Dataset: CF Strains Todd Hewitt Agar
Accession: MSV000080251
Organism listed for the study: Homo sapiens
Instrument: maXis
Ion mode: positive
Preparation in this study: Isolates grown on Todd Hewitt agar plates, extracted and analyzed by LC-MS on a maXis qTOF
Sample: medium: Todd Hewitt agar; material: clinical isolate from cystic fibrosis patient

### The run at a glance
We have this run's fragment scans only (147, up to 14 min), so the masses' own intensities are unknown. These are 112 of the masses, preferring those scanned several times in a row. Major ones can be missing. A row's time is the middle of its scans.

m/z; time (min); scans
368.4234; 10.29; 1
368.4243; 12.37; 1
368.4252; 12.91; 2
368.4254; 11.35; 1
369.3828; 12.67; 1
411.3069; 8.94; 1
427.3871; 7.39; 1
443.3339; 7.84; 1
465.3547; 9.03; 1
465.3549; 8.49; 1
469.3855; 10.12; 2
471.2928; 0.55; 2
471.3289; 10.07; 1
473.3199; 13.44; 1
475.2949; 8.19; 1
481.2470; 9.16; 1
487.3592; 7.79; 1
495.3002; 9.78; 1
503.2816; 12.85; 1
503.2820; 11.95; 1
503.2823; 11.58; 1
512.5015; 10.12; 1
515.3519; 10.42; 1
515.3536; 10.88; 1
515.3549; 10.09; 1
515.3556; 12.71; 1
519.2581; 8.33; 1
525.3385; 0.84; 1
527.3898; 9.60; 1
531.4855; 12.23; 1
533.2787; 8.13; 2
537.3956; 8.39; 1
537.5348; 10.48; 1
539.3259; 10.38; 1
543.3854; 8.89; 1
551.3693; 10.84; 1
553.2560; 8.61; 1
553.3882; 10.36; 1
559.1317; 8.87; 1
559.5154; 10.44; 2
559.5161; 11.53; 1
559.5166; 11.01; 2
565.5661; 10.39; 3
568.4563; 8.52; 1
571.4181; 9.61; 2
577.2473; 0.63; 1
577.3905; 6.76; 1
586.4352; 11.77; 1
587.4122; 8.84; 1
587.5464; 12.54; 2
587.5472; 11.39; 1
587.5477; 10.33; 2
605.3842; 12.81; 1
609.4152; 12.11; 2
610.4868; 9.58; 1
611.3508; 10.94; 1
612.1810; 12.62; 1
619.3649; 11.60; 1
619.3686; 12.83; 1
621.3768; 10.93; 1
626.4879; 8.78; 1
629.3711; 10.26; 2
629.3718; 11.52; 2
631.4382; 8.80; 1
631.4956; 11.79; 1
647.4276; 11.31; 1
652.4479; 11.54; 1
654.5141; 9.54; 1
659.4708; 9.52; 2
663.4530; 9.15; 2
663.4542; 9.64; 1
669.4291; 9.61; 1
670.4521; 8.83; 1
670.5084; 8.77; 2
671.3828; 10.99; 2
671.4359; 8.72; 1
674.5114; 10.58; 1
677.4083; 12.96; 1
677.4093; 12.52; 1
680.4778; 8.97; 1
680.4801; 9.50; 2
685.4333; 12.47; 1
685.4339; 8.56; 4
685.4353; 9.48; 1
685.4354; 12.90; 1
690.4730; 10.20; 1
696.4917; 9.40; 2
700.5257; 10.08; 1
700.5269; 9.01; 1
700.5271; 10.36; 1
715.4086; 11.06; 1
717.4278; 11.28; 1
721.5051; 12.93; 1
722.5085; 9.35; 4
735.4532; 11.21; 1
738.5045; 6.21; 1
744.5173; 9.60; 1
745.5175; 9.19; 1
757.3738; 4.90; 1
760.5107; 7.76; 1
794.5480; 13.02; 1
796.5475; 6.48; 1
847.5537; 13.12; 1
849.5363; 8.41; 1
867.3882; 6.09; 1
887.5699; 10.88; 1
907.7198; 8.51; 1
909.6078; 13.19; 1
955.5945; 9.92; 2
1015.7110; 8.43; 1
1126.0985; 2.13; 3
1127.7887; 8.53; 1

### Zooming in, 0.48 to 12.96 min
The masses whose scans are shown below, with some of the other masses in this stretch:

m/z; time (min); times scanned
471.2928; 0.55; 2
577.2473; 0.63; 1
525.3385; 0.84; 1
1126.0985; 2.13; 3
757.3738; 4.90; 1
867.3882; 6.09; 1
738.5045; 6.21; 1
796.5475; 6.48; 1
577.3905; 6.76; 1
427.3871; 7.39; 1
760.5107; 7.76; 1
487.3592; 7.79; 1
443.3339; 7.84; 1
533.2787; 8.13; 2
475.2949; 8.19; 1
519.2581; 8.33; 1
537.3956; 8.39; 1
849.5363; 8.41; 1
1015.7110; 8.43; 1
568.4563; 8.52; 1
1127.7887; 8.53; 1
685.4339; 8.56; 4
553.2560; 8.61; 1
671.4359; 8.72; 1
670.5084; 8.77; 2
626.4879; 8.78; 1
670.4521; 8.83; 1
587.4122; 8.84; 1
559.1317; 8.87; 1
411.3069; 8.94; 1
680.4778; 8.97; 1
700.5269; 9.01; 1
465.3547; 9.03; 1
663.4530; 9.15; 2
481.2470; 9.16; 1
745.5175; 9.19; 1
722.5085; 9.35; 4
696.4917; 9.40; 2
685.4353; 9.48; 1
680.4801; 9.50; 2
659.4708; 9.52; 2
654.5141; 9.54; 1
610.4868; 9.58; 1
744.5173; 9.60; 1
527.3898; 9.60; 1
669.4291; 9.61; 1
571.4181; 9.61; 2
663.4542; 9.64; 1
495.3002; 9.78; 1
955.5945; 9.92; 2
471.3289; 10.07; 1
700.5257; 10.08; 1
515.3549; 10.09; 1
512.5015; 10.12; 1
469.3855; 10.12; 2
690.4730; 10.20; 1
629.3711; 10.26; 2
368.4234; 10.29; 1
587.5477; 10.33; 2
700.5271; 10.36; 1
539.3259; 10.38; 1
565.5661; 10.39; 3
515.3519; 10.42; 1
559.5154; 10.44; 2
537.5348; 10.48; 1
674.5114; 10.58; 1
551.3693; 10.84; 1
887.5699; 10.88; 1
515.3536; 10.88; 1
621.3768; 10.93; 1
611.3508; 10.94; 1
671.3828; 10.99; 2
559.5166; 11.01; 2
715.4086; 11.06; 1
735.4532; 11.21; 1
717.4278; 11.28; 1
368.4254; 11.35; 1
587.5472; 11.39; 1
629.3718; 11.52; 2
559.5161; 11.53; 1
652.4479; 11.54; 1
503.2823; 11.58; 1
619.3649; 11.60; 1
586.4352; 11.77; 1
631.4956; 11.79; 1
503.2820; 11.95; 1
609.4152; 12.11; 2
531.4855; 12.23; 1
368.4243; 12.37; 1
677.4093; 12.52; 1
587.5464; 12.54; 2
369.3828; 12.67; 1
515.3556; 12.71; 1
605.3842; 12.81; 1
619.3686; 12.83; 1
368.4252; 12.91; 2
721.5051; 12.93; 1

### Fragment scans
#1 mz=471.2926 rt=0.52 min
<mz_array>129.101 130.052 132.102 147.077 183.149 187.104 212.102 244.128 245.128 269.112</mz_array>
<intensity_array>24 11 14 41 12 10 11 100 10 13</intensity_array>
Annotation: Likely formula C21H38N6O6 ([M+H]+, ion C21H39N6O6+). A better scan would help confirm this.
Peak formulas, by exact mass:
- 129.101 C6H13N2O+
- 132.102 C6H14NO2+
- 147.077 C5H11N2O3+
- 183.149 C10H19N2O+
- 212.102 C9H14N3O3+
- 244.128 C10H18N3O4+
- 245.128 C14H17N2O2+
- 269.112 C12H17N2O5+
Structure candidates for C21H38N6O6 [M+H]+, most likely first:
- 16% CC(C)C(NC(=O)C(N)CCCCN)C(=O)N1CCCC1C(=O)NC(CCC(N)=O)C(=O)O (in silico)
- 84% something else

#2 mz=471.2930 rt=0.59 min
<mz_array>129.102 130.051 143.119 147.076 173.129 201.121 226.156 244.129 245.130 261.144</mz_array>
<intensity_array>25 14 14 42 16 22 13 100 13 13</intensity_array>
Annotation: Likely formula C21H38N6O6 ([M+H]+, ion C21H39N6O6+). A better scan would help confirm this.
Peak formulas, by exact mass:
- 129.102 C6H13N2O+
- 147.076 C5H11N2O3+
- 173.129 C8H17N2O2+
- 244.129 C10H18N3O4+
- 261.144 C11H21N2O5+
Structure candidates for C21H38N6O6 [M+H]+, most likely first:
- 13% CC(C)C(NC(=O)C(N)CCCCN)C(=O)N1CCCC1C(=O)NC(CCC(N)=O)C(=O)O (in silico)
- 87% something else

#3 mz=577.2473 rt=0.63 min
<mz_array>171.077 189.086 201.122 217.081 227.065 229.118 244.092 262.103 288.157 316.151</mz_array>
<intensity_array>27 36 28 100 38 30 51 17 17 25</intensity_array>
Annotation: Likely formula C22H36N6O12 ([M+H]+, ion C22H37N6O12+). Class: Carboxylic acids and derivatives.
Peak formulas, by exact mass:
- 171.077 C7H11N2O3+
- 189.086 C7H13N2O4+
- 201.122 C9H17N2O3+
- 244.092 C9H14N3O5+
- 262.103 C9H16N3O6+
- 288.157 C17H22NO3+

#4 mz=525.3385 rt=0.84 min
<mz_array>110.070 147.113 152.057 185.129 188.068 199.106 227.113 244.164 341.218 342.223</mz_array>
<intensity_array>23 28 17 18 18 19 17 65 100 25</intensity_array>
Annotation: Unassigned.

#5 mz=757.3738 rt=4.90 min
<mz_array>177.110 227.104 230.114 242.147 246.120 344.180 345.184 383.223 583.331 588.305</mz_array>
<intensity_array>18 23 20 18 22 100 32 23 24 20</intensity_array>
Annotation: Unknown.

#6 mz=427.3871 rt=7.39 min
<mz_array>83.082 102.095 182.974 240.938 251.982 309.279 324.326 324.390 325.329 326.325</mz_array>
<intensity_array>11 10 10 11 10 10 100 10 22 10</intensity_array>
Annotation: Likely formula C25H50N2O3 ([M+H]+, ion C25H51N2O3+). A better scan would help confirm this.
Peak formulas, by exact mass:
- 309.279 C20H37O2+
- 324.326 C21H42NO+
Structure candidates for C25H50N2O3 [M+H]+, most likely first:
- 32% carboxymethyl-dimethyl-[3-(octadecanoylamino)propyl]azanium, CCCCCCCCCCCCCCCCCC(=O)NCCC[N+](C)(C)CC(=O)[O-]
- 6% CC(C)CCCCCCCCCCCCCCC(=O)NCCC[N+](C)(C)CC(=O)[O-]
- 62% something else

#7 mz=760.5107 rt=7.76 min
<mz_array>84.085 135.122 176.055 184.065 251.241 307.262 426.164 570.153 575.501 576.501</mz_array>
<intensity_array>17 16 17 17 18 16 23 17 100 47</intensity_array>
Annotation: phosphatidylserine; PS 34:2; C40H74NO10P; [M+H]+.
Peak formulas, by exact mass:
- 176.055 C6H10NO5+
- 307.262 C20H35O2+
- 575.501 C37H67O4+

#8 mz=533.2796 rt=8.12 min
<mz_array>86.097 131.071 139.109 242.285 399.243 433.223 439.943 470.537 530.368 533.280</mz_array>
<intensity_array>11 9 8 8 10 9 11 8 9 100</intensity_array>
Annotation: [M+H]+ of C35H36N2O3; best candidate, uncertain: 2-Anilino-3-methyl-6-(dibutylamino)fluoran, CCCCN(CCCC)c1ccc2c(c1)Oc1cc(C)c(Nc3ccccc3)cc1C21OC(=O)c2ccccc21.

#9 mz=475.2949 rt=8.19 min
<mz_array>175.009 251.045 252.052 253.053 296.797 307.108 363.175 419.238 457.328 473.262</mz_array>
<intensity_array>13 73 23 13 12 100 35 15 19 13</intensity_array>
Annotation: Tentative composition C28H44O4P+.

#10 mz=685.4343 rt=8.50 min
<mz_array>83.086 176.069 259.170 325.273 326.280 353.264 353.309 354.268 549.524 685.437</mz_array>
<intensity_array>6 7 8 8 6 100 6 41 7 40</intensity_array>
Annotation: Tentative composition C42H63NaO4P+. Another ion of the same compound would help confirm this.

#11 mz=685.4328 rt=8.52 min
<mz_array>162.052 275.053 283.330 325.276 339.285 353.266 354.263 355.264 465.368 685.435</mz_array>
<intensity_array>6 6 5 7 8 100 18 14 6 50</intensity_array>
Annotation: Tentative composition C42H63NaO4P+. Another ion of the same compound would help confirm this.

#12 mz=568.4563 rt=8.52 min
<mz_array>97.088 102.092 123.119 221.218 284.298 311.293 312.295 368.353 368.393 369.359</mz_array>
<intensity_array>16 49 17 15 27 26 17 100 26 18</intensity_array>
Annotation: Tentative composition C33H62NO6+.

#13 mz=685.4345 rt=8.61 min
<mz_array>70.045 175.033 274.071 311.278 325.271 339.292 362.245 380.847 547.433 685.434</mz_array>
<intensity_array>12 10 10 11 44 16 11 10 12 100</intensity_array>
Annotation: The ion is C42H63NaO4P+. Another ion of the same compound would help confirm this.

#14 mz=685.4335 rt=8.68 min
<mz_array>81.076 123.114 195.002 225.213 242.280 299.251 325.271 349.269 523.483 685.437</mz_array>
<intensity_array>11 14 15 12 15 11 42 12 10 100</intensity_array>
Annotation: The ion is C42H63NaO4P+. Another ion of the same compound would help confirm this.

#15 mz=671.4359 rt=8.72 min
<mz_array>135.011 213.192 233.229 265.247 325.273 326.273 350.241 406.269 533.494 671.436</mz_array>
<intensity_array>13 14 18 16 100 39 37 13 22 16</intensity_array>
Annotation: Unknown.

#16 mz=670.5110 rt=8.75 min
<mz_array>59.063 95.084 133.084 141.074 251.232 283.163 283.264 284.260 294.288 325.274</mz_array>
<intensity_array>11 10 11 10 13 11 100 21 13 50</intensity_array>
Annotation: No annotation.

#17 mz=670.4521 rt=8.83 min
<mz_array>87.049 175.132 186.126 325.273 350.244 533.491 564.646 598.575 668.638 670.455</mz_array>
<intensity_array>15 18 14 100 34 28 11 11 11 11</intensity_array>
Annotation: No confident match or formula.

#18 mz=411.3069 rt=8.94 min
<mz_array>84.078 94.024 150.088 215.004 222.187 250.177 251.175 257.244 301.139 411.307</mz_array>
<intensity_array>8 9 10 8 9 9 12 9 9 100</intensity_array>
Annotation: Tentative composition C22H44NaO5+. Another ion of the same compound would help confirm this.

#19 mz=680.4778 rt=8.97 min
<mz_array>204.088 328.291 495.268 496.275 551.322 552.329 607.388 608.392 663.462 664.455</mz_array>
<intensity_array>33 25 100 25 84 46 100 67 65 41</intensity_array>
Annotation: Tentative composition C42H67NO4P+.

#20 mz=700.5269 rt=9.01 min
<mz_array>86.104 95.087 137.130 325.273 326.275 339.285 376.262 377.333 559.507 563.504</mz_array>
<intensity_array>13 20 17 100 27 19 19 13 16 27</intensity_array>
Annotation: Tentative composition C39H75NO7P+. Class: Glycerophospholipids.
Peak formulas, by exact mass:
- 325.273 C20H37O3+
- 339.285 C21H39O3+
- 559.507 C37H67O3+
- 563.504 C36H67O4+

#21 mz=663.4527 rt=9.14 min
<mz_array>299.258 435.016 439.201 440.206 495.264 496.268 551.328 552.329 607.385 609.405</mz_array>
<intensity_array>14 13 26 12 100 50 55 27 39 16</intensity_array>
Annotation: Level 3: C42H63O4P | [M+H]+ | Tris(2,4-di-tert-butylphenyl)phosphate or isomer | CC(C)(C)c1ccc(OP(=O)(Oc2ccc(C(C)(C)C)cc2C(C)(C)C)Oc2ccc(C(C)(C)C)cc2C(C)(C)C)c(C(C)(C)C)c1. Compound class: Organic acids and derivatives > Organic phosphoric acids and derivatives.
Peak formulas, by exact mass:
- 439.201 C26H32O4P+
- 495.264 C30H40O4P+
- 551.328 C34H48O4P+

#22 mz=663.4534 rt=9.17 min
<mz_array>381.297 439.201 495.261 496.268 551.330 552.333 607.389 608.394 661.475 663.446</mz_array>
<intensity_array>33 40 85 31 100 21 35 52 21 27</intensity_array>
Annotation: Likely formula C42H63O4P ([M+H]+, ion C42H64O4P+).

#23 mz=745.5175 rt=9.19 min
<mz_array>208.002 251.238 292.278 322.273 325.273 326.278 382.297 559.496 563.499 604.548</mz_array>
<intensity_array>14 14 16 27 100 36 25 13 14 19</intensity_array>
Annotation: No confident match or formula.

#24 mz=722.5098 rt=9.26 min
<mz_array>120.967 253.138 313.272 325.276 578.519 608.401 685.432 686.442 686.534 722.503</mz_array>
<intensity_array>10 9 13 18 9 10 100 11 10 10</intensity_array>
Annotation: Tentative composition C39H74NNaO7P+. Another ion of the same compound would help confirm this. Some main peaks are unassigned, so the spectrum may be mixed.

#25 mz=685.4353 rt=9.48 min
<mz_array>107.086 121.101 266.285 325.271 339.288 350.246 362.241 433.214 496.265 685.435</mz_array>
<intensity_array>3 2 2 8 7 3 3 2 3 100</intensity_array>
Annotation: By mass alone: 121.101 C9H13+, 107.086 C8H11+.

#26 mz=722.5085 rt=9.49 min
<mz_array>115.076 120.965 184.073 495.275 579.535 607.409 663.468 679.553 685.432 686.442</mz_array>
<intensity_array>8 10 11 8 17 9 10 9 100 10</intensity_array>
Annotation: Tentative composition C39H74NNaO7P+. Another ion of the same compound would help confirm this. Some main peaks are unassigned, so the spectrum may be mixed.

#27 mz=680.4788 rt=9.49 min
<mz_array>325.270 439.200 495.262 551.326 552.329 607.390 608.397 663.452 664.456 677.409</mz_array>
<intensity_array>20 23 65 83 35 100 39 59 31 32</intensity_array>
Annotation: Tentative composition C42H67NO4P+.

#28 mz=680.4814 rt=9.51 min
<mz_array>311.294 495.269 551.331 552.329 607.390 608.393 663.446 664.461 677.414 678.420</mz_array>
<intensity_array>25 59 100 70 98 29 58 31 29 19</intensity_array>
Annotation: [M+NH4]+ of C42H63O4P; a weak lead is Tris(2,4-di-tert-butylphenyl)phosphate, CC(C)(C)c1ccc(OP(=O)(Oc2ccc(C(C)(C)C)cc2C(C)(C)C)Oc2ccc(C(C)(C)C)cc2C(C)(C)C)c(C(C)(C)C)c1 or something close to it.

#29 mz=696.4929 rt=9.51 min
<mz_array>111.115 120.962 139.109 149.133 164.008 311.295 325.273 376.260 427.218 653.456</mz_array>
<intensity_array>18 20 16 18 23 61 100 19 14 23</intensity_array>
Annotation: Tentative composition C37H72NNaO7P+. Another ion of the same compound would help confirm this.
Peak formulas, by exact mass:
- 139.109 C7H16NaO+
- 149.133 C11H17+
- 164.008 C2H8NNaO4P+
- 311.295 C20H39O2+
- 325.273 C20H37O3+
- 427.218 C20H37NaO6P+

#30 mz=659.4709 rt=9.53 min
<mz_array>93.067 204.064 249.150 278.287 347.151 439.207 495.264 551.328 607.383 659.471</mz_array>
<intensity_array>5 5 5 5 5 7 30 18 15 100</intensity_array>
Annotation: Tentative composition C34H68NaO10+. Another ion of the same compound would help confirm this.

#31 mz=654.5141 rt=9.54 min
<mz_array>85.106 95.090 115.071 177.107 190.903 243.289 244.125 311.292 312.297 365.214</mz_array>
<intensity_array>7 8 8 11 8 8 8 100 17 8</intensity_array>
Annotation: Likely formula C34H68O10 ([M+NH4]+, ion C34H72NO10+). Class: Fatty Acyls.
Peak formulas, by exact mass:
- 311.292 C20H39O2+
Structure candidates for C34H68O10 [M+NH4]+, most likely first:
- 48% CCCCCCCCCCCCCCCCCC(=O)OCCOCCOCCOCCOCCOCCOCCOCCO
- 4% CC(C)CCCCCCCCCCCCCCC(=O)OCCOCCOCCOCCOCCOCCOCCOCCO
- 48% something else

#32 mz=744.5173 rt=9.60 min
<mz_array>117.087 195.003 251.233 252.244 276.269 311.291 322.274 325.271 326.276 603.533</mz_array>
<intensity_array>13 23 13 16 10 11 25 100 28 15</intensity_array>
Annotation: Tentative composition C40H75NO9P+. Class: Glycerophospholipids.
Peak formulas, by exact mass:
- 276.269 C19H34N+
- 322.274 C20H36NO2+
- 325.271 C20H37O3+
- 603.533 C39H71O4+

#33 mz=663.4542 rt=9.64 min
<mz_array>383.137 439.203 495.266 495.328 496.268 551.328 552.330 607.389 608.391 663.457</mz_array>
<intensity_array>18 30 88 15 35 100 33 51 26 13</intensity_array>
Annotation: C42H63O4P, [M+H]+: Tris(2,4-di-tert-butylphenyl)phosphate or an isomer (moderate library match). CC(C)(C)c1ccc(OP(=O)(Oc2ccc(C(C)(C)C)cc2C(C)(C)C)Oc2ccc(C(C)(C)C)cc2C(C)(C)C)c(C(C)(C)C)c1. (Organic acids and derivatives > Organic phosphoric acids and derivatives).
Peak formulas, by exact mass:
- 383.137 C22H24O4P+
- 439.203 C26H32O4P+
- 495.266 C30H40O4P+
- 551.328 C34H48O4P+
- 607.389 C38H56O4P+
- 663.457 C42H64O4P+ (precursor)

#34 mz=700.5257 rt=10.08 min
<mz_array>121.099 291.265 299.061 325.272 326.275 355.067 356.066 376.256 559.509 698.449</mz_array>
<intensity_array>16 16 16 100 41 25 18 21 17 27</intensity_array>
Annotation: Tentative composition C39H75NO7P+. Class: Glycerophospholipids.
Peak formulas, by exact mass:
- 291.265 C20H35O+
- 325.272 C20H37O3+
- 559.509 C37H67O3+

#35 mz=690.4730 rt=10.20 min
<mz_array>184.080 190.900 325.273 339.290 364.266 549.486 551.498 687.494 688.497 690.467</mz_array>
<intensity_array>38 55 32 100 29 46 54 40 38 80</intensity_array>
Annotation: Unassigned.

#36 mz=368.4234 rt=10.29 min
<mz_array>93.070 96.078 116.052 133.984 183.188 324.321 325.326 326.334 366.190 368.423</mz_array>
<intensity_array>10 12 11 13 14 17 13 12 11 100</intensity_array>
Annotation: Tentative composition C25H54N+. A better scan would help confirm this.

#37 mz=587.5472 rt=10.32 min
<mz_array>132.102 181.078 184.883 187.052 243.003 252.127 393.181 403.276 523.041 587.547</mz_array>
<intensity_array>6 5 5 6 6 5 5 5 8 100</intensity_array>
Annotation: Tentative composition C36H72N2NaO2+. Another ion of the same compound would help confirm this.

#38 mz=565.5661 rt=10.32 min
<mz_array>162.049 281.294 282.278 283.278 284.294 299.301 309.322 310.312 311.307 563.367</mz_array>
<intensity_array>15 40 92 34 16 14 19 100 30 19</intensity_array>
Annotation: Tentative composition C36H73N2O2+.
Peak formulas, by exact mass:
- 281.294 C18H37N2+
- 282.278 C18H36NO+
- 284.294 C18H38NO+
- 310.312 C20H40NO+
- 311.307 C19H39N2O+
Structure candidates for C36H72N2O2 [M+H]+, most likely first:
- 21% N-[2-(hexadecanoylamino)ethyl]octadecanamide, CCCCCCCCCCCCCCCCCC(=O)NCCNC(=O)CCCCCCCCCCCCCCC
- 5% N-[4-(hexadecanoylamino)butyl]hexadecanamide, CCCCCCCCCCCCCCCC(=O)NCCCCNC(=O)CCCCCCCCCCCCCCC
- 74% something else

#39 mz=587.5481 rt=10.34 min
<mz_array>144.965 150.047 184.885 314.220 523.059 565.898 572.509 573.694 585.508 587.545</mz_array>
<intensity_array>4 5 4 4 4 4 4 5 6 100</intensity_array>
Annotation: Tentative composition C36H72N2NaO2+. Another ion of the same compound would help confirm this.

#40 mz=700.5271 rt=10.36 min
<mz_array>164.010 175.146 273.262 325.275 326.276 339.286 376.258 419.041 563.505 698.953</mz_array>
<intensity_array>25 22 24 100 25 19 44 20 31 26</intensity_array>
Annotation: Tentative composition C39H75NO7P+. Class: Glycerophospholipids.
Peak formulas, by exact mass:
- 164.010 C4H7NO4P+
- 175.146 C13H19+
- 339.286 C21H39O3+
- 376.258 C19H39NO4P+
- 563.505 C36H67O4+

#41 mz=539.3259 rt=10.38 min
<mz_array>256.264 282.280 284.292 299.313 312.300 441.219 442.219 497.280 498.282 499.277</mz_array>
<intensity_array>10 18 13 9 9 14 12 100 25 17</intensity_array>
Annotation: Likely formula C31H49O4P ([M+Na]+, ion C31H49NaO4P+). Class: Organic phosphoric acids and derivatives. Another ion of the same compound would help confirm this.
Peak formulas, by exact mass:
- 441.219 C24H35NaO4P+
- 497.280 C28H43NaO4P+

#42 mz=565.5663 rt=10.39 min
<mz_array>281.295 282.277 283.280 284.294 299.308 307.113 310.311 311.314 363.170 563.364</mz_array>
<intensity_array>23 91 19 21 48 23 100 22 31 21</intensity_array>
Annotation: Tentative composition C36H73N2O2+.

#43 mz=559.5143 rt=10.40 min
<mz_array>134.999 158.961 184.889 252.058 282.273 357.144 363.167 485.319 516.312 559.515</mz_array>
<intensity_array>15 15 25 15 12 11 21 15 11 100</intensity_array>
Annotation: Tentative composition C34H68N2NaO2+. Another ion of the same compound would help confirm this. Some main peaks are unassigned, so the spectrum may be mixed.

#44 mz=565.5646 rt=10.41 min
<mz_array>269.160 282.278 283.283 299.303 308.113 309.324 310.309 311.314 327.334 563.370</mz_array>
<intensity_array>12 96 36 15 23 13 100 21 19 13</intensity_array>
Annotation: Tentative composition C36H73N2O2+.
Peak formulas, by exact mass:
- 282.278 C18H36NO+
- 299.303 C18H39N2O+
- 309.324 C20H41N2+
- 310.309 C20H40NO+
- 327.334 C20H43N2O+
Structure candidates for C36H72N2O2 [M+H]+, most likely first:
- 23% N-[2-(hexadecanoylamino)ethyl]octadecanamide, CCCCCCCCCCCCCCCCCC(=O)NCCNC(=O)CCCCCCCCCCCCCCC
- 9% N-[4-(hexadecanoylamino)butyl]hexadecanamide, CCCCCCCCCCCCCCCC(=O)NCCCCNC(=O)CCCCCCCCCCCCCCC
- 68% something else

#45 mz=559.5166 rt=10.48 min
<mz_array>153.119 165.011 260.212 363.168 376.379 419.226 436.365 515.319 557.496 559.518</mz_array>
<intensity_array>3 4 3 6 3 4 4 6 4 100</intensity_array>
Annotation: Tentative composition C34H68N2NaO2+. Another ion of the same compound would help confirm this.

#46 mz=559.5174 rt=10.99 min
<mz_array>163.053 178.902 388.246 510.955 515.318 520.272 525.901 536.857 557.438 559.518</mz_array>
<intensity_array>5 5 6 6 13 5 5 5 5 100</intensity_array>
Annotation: Tentative composition C34H68N2NaO2+. Another ion of the same compound would help confirm this.

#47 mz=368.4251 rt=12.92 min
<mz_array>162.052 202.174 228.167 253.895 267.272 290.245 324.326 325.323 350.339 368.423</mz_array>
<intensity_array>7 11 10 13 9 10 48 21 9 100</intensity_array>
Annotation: Tentative composition C25H54N+. A better scan would help confirm this.

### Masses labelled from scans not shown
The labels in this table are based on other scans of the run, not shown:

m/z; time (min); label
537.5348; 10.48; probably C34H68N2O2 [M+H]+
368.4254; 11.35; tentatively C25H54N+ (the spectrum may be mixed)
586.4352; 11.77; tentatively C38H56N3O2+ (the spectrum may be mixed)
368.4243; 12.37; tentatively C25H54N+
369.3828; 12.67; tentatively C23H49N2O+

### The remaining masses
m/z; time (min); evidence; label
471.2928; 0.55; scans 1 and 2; probably C21H38N6O6 [M+H]+
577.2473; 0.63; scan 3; probably C22H36N6O12 [M+H]+
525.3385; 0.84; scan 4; unknown
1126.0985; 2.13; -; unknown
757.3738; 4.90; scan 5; unknown
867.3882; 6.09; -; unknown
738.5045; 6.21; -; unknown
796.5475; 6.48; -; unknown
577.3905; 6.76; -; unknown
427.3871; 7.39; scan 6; probably C25H50N2O3 [M+H]+
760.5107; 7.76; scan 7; PS 34:2, C40H74NO10P [M+H]+
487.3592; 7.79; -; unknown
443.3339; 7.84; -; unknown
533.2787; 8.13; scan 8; tentatively 2-Anilino-3-methyl-6-(dibutylamino)fluoran, C35H36N2O3 [M+H]+, usually a lab contaminant
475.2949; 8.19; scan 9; tentatively C28H44O4P+
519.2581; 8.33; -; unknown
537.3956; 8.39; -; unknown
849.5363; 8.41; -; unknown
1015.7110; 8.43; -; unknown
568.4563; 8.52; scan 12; tentatively C33H62NO6+
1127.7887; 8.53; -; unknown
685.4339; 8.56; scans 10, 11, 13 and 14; tentatively C42H63NaO4P+
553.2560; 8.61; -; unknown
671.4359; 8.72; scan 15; unknown
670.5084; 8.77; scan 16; unknown
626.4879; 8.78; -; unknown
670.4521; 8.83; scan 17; unknown
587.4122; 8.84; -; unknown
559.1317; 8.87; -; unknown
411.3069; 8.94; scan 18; tentatively C22H44NaO5+
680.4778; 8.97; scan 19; tentatively C42H67NO4P+
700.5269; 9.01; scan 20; tentatively C39H75NO7P+
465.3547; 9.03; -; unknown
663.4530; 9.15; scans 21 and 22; tentatively Tris(2,4-di-tert-butylphenyl)phosphate or an isomer, C42H63O4P [M+H]+, usually a lab contaminant
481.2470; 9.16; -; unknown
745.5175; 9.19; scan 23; unknown
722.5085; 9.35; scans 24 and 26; tentatively C39H74NNaO7P+ (the spectrum may be mixed)
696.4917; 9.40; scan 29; tentatively C37H72NNaO7P+
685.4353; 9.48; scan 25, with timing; probably [M+Na]+ of the molecule that gives 680.4801 (tentatively Tris(2,4-di-tert-butylphenyl)phosphate or an isomer), usually a lab contaminant
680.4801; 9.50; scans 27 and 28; tentatively Tris(2,4-di-tert-butylphenyl)phosphate or an isomer, C42H63O4P [M+NH4]+, usually a lab contaminant
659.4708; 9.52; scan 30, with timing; probably [M+Na]+ of the molecule that gives 654.5141 (C34H68O10)
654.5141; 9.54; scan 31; probably C34H68O10 [M+NH4]+
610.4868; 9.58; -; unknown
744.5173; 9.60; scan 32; tentatively C40H75NO9P+
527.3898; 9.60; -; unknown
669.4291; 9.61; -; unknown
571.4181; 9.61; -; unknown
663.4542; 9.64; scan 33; tentatively Tris(2,4-di-tert-butylphenyl)phosphate or an isomer, C42H63O4P [M+H]+, usually a lab contaminant
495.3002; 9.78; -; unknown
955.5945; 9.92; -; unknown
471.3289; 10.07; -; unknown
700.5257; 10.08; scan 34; tentatively C39H75NO7P+
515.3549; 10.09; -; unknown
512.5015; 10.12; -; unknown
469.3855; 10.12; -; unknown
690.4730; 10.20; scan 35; unknown
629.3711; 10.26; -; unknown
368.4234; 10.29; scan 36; tentatively C25H54N+
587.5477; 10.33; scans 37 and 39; tentatively C36H72N2NaO2+
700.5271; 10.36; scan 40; tentatively C39H75NO7P+
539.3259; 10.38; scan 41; probably C31H49O4P [M+Na]+
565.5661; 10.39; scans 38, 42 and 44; tentatively C36H73N2O2+
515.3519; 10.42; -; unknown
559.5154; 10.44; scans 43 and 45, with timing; probably [M+Na]+ of the molecule that gives 537.5348 (C34H68N2O2)
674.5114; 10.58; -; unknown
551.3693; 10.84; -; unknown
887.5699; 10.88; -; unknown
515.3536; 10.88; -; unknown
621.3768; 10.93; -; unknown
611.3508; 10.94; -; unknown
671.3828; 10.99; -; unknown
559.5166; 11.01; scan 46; tentatively C34H68N2NaO2+
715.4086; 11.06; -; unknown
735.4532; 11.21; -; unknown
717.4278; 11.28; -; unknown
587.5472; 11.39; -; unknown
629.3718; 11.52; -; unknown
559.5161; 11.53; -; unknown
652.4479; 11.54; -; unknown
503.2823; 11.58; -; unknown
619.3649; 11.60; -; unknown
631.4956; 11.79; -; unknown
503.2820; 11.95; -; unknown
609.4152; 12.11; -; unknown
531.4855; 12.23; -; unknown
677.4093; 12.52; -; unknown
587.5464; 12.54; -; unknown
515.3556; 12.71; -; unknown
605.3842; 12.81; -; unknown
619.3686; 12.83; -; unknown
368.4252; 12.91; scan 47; tentatively C25H54N+
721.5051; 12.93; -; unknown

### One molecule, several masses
- At 9.50 min, 2 masses probably come from one molecule, tentatively Tris(2,4-di-tert-butylphenyl)phosphate or an isomer (C42H63O4P), usually a lab contaminant: 680.4801 [M+NH4]+ and 685.4353 [M+Na]+.
- At 9.54 min, 2 masses probably come from one molecule, C34H68O10: 654.5141 [M+NH4]+ and 659.4708 [M+Na]+.
- At 10.48 min, 2 masses probably come from one molecule, C34H68N2O2: 537.5348 [M+H]+ and 559.5154 [M+Na]+.